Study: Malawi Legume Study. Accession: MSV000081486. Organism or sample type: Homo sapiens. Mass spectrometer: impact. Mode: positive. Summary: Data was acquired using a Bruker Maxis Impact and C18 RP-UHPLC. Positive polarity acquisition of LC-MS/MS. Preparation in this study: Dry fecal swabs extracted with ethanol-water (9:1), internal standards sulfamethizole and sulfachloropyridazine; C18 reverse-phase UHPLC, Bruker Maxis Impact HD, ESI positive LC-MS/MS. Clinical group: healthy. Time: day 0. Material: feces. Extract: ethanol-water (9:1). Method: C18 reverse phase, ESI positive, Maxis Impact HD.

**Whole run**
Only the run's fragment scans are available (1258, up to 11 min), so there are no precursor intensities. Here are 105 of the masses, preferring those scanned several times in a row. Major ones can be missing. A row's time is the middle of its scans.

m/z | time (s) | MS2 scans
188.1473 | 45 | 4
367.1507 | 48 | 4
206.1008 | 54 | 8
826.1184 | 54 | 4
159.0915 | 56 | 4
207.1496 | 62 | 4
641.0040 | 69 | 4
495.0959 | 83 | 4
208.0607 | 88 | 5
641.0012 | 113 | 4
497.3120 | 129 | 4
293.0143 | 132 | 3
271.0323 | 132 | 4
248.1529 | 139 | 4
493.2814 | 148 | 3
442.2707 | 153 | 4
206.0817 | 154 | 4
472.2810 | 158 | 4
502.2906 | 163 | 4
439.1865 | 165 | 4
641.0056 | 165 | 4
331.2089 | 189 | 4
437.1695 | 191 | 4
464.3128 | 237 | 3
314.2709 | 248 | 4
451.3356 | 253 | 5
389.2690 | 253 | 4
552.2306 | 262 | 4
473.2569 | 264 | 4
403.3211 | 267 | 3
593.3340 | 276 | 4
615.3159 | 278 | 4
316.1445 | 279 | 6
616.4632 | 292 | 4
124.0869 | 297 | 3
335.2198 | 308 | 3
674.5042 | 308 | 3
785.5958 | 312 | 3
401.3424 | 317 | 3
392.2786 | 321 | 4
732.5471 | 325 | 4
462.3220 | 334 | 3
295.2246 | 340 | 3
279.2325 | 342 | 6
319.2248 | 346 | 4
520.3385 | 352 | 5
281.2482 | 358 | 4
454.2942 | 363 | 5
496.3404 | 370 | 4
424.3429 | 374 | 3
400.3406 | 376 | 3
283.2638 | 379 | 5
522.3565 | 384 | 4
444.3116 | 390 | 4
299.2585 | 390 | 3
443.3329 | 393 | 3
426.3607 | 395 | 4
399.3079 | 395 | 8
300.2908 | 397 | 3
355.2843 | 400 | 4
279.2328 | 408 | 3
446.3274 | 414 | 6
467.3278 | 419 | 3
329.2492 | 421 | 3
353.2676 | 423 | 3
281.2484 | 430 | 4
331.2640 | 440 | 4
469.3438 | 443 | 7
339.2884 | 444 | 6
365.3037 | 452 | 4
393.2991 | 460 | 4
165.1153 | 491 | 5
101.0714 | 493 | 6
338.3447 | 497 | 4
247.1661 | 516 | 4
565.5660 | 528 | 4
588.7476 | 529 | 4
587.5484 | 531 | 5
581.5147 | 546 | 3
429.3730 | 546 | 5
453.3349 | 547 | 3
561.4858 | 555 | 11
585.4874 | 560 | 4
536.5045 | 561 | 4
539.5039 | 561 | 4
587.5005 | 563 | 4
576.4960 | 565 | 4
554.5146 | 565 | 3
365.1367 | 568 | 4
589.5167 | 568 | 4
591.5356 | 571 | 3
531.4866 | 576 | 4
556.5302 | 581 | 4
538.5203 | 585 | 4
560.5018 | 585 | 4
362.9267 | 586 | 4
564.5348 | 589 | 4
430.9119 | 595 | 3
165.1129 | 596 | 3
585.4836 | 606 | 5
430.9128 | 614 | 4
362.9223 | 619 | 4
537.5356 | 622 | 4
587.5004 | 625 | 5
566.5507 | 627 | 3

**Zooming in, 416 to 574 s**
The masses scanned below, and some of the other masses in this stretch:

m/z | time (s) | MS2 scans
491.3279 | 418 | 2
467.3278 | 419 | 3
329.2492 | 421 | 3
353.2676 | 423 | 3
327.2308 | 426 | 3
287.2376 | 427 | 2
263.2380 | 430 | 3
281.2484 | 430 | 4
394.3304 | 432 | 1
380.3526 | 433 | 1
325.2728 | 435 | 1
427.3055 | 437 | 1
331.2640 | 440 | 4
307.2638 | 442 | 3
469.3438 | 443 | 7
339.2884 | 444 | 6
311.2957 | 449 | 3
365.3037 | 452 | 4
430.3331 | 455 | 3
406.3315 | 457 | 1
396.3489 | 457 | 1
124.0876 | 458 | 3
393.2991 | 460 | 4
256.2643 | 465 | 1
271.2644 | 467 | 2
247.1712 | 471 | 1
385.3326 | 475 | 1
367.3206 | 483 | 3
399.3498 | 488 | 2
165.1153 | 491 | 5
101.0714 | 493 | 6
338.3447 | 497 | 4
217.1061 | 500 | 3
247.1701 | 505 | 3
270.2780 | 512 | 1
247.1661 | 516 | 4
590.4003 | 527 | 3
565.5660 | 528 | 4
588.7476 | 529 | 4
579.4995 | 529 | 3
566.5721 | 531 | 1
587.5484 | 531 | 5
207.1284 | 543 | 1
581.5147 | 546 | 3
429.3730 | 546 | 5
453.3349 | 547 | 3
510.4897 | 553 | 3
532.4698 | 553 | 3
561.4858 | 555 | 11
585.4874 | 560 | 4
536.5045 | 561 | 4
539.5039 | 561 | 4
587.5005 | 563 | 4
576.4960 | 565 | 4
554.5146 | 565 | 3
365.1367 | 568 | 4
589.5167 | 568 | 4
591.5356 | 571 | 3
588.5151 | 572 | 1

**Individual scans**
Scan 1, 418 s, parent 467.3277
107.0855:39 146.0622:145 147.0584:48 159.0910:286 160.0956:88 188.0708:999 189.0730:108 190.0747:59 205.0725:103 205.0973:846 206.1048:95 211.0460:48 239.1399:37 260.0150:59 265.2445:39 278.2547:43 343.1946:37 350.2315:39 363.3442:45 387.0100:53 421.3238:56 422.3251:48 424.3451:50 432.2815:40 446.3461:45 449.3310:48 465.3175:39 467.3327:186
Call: A weak lead: FA 18:2 amide of tryptophan, C29H42N2O3, [M+H]+.
Peaks:
467.3327 C29H43N2O3+ precursor
421.3238 C28H41N2O+ loss of CH2O2
205.0973 C11H13N2O2+
205.0725 C11H11NO3+•
188.0708 C11H10NO2+

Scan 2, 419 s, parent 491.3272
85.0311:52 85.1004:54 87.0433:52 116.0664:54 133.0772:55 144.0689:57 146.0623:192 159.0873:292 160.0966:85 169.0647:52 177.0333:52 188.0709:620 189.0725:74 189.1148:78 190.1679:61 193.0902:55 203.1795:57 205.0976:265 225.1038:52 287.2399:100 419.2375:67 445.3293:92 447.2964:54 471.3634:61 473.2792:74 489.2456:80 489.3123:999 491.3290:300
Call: Composition C31H43N2O3+; not identified further.

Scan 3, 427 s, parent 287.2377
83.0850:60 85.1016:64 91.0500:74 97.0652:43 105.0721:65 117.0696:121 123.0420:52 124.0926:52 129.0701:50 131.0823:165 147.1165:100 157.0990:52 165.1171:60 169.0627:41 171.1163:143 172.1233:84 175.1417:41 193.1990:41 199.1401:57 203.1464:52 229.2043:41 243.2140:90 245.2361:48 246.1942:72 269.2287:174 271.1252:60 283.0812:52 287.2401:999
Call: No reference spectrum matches. Formula: undetermined. Small ions: 147.1165 C11H15+, 129.0701 C10H9+, 117.0696 C9H9+, 97.0652 C6H9O+, 85.1016 C6H13+, 83.0850 C6H11+.

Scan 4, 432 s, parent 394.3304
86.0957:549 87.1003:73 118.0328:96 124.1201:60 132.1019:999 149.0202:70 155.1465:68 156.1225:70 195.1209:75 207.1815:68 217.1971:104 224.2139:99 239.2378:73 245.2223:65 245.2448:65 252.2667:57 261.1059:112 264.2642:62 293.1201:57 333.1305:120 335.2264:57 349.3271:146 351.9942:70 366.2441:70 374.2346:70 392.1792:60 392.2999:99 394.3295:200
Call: A weak lead: FA 18:2 amide of leucine, C24H43NO3, [M+H]+.
Peaks:
394.3295 C24H44NO3+ precursor
239.2378 C16H31O+
132.1019 C6H14NO2+
86.0957 C5H12N+

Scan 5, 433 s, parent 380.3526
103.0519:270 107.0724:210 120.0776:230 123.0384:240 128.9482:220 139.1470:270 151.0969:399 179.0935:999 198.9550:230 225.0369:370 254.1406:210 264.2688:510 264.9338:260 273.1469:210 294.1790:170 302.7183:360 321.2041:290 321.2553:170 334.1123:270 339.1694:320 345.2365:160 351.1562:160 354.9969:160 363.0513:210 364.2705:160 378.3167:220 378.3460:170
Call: Tentative composition C24H46NO2+. This scan alone may not settle the call.

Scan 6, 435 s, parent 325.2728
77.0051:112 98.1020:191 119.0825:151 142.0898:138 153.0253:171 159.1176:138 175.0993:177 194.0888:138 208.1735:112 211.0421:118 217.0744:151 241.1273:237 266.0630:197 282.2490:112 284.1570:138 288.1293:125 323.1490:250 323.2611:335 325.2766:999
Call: Tentative composition C20H37O3+. This scan alone may not settle the call.

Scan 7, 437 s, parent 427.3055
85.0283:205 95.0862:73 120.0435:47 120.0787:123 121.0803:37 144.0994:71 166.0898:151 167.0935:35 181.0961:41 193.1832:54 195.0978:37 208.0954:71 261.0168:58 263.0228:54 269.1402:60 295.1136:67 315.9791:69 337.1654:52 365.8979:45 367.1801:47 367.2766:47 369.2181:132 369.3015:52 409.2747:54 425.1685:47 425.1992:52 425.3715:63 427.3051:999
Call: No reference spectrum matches. Formula: undetermined. Small ions: 95.0862 C7H11+, 85.0283 C4H5O2+.

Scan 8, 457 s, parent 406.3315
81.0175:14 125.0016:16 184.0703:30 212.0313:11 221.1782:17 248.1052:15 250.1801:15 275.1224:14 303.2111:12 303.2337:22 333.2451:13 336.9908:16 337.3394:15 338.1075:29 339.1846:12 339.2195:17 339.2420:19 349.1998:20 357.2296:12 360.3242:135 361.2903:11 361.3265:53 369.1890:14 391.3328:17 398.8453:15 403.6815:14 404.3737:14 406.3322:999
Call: Tentative composition C25H44NO3+.

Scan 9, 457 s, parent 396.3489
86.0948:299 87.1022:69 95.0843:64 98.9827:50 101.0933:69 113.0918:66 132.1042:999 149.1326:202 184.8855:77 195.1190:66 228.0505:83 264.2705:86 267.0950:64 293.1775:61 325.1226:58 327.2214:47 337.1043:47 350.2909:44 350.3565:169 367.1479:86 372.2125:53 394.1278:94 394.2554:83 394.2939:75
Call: Composition C24H46NO3+; not identified further. Some main peaks are unassigned, so the spectrum may be mixed.

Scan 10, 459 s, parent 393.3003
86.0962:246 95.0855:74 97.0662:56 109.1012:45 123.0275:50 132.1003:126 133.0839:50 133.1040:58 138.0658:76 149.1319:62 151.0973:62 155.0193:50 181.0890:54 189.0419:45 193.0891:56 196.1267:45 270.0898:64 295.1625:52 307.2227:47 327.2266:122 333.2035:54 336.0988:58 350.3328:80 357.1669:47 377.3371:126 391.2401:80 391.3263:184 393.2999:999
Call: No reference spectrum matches. Formula: undetermined. Small ions: 138.0658 C6H8N3O+, 109.1012 C8H13+, 95.0855 C7H11+, 86.0962 C5H12N+. Commonly read as 86.0962 (leucine or isoleucine immonium), though other structures fit.

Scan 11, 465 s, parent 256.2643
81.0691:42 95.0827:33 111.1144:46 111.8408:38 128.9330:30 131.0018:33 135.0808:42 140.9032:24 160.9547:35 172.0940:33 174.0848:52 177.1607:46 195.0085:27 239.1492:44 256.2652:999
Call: Tentative composition C16H34NO+. This scan alone may not settle the call.

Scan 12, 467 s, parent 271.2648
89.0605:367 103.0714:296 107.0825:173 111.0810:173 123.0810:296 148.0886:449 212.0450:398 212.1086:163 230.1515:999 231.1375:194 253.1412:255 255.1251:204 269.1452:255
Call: Composition C17H35O2+; not identified further. This scan alone may not settle the call.

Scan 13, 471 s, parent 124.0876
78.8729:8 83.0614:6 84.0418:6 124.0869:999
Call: Tentative composition C6H10N3+. This scan alone may not settle the call.

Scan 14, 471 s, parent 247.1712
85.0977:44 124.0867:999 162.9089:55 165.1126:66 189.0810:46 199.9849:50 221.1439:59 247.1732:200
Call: Tentative composition C16H23O2+. This scan alone may not settle the call. Some main peaks are unassigned, so the spectrum may be mixed.

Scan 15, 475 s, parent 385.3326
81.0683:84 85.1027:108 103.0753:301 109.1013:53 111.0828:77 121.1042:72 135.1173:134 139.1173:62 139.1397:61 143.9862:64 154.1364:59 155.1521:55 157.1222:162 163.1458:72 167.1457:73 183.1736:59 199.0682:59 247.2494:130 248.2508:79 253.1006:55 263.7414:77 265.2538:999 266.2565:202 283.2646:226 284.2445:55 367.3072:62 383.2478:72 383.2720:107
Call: A weak lead: MG 20:1, C23H44O4, [M+H]+.
Peaks:
283.2646 C18H35O2+
265.2538 C18H33O+
157.1222 C9H17O2+
135.1173 C10H15+
109.1013 C8H13+
103.0753 C5H11O2+

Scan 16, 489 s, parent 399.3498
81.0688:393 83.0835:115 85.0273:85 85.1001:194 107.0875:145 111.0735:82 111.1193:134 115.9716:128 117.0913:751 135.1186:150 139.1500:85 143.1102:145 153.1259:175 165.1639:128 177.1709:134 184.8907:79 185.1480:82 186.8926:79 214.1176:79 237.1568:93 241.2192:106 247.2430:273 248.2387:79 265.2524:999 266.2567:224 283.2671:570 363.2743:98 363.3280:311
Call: Tentative composition C24H47O4+. This scan alone may not settle the call.

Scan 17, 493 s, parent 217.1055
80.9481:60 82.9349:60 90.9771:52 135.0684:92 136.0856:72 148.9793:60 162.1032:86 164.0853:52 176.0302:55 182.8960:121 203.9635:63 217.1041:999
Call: Likely inorganic or metal-containing ion. This scan alone may not settle the call.

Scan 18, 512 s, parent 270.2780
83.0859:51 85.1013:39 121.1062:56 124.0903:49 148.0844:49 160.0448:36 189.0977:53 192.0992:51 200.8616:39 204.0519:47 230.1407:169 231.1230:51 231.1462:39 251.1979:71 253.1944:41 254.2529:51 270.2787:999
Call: Tentative composition C17H36NO+. The call may need more than this one scan.

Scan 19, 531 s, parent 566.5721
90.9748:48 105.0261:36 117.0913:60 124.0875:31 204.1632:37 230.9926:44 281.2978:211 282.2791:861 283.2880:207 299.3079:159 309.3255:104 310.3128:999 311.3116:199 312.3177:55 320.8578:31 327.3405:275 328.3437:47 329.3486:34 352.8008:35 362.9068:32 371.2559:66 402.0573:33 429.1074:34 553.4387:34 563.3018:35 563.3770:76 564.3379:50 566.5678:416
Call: [M+H]+ of C36H72N2O2; a weak lead is N-[2-(hexadecanoylamino)ethyl]octadecanamide, CCCCCCCCCCCCCCCCCC(=O)NCCNC(=O)CCCCCCCCCCCCCCC or something close to it. The selected precursor is its M+1 isotope peak.

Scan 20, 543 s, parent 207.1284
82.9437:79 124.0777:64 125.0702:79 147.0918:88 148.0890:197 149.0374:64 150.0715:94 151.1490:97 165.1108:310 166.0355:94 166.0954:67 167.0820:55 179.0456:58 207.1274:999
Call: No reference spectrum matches. Formula: undetermined.

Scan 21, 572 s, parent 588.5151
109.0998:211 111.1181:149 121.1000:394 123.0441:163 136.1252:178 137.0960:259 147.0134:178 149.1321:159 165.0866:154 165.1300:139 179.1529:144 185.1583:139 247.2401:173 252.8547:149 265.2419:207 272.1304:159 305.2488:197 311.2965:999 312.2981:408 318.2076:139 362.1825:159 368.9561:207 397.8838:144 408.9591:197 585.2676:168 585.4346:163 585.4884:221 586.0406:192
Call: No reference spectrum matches. Formula: undetermined. Small ions: 149.1321 C11H17+, 111.1181 C8H15+.

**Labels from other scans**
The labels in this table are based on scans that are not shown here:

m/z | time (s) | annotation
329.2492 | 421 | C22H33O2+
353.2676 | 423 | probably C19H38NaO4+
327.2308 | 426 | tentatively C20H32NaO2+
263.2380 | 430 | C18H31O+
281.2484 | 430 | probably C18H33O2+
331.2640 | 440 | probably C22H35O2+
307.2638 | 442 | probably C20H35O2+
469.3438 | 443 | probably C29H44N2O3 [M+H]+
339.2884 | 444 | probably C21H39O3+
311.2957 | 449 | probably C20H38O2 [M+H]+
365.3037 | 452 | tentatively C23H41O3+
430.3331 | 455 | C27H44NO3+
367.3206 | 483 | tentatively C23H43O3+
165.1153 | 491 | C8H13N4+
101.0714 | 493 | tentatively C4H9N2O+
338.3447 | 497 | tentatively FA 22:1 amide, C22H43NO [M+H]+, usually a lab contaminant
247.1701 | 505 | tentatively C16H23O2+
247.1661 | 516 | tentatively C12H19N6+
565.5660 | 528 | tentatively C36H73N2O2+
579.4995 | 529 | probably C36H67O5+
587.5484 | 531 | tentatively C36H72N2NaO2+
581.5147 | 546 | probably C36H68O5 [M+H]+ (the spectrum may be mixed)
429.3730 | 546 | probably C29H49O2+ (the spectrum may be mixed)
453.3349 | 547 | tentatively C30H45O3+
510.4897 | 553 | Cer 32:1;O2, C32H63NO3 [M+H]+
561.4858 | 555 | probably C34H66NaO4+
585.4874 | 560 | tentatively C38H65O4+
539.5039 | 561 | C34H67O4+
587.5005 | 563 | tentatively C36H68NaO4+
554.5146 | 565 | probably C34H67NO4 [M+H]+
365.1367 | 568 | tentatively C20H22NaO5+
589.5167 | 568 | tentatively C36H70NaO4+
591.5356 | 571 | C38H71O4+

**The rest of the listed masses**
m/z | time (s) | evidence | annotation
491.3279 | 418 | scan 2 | probably C31H43N2O3+
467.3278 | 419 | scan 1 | tentatively FA 18:2 amide of tryptophan, C29H42N2O3 [M+H]+
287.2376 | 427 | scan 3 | unassigned
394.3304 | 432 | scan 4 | tentatively FA 18:2 amide of leucine, C24H43NO3 [M+H]+
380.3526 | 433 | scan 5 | tentatively C24H46NO2+
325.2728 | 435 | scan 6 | tentatively C20H37O3+
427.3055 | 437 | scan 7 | unassigned
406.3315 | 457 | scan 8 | tentatively C25H44NO3+
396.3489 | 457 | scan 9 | probably C24H46NO3+ (the spectrum may be mixed)
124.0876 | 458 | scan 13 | tentatively C6H10N3+
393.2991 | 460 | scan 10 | unassigned
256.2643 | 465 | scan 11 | tentatively C16H34NO+
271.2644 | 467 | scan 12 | probably C17H35O2+
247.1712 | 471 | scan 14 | tentatively C16H23O2+ (the spectrum may be mixed)
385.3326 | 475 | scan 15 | tentatively MG 20:1, C23H44O4 [M+H]+
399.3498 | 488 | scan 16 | tentatively C24H47O4+
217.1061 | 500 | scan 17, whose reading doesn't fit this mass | unassigned
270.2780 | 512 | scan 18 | tentatively C17H36NO+
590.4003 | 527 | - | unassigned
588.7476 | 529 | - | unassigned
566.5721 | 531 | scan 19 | perhaps an isotope peak of C36H73N2O2+
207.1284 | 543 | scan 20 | unassigned
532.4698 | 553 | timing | probably [M+Na]+ of the molecule that gives 510.4897 (Cer 32:1;O2)
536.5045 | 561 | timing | probably [M+H-H2O]+ of the molecule that gives 554.5146 (C34H67NO4)
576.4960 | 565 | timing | probably [M+Na]+ of the molecule that gives 554.5146 (C34H67NO4)
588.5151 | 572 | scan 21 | unassigned

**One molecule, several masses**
- At 553 s, 2 masses probably come from one molecule, Cer 32:1;O2 (C32H63NO3): 510.4897 [M+H]+ and 532.4698 [M+Na]+.
- At 565 s, 3 masses probably come from one molecule, C34H67NO4: 554.5146 [M+H]+, 576.4960 [M+Na]+ and 536.5045 [M+H-H2O]+.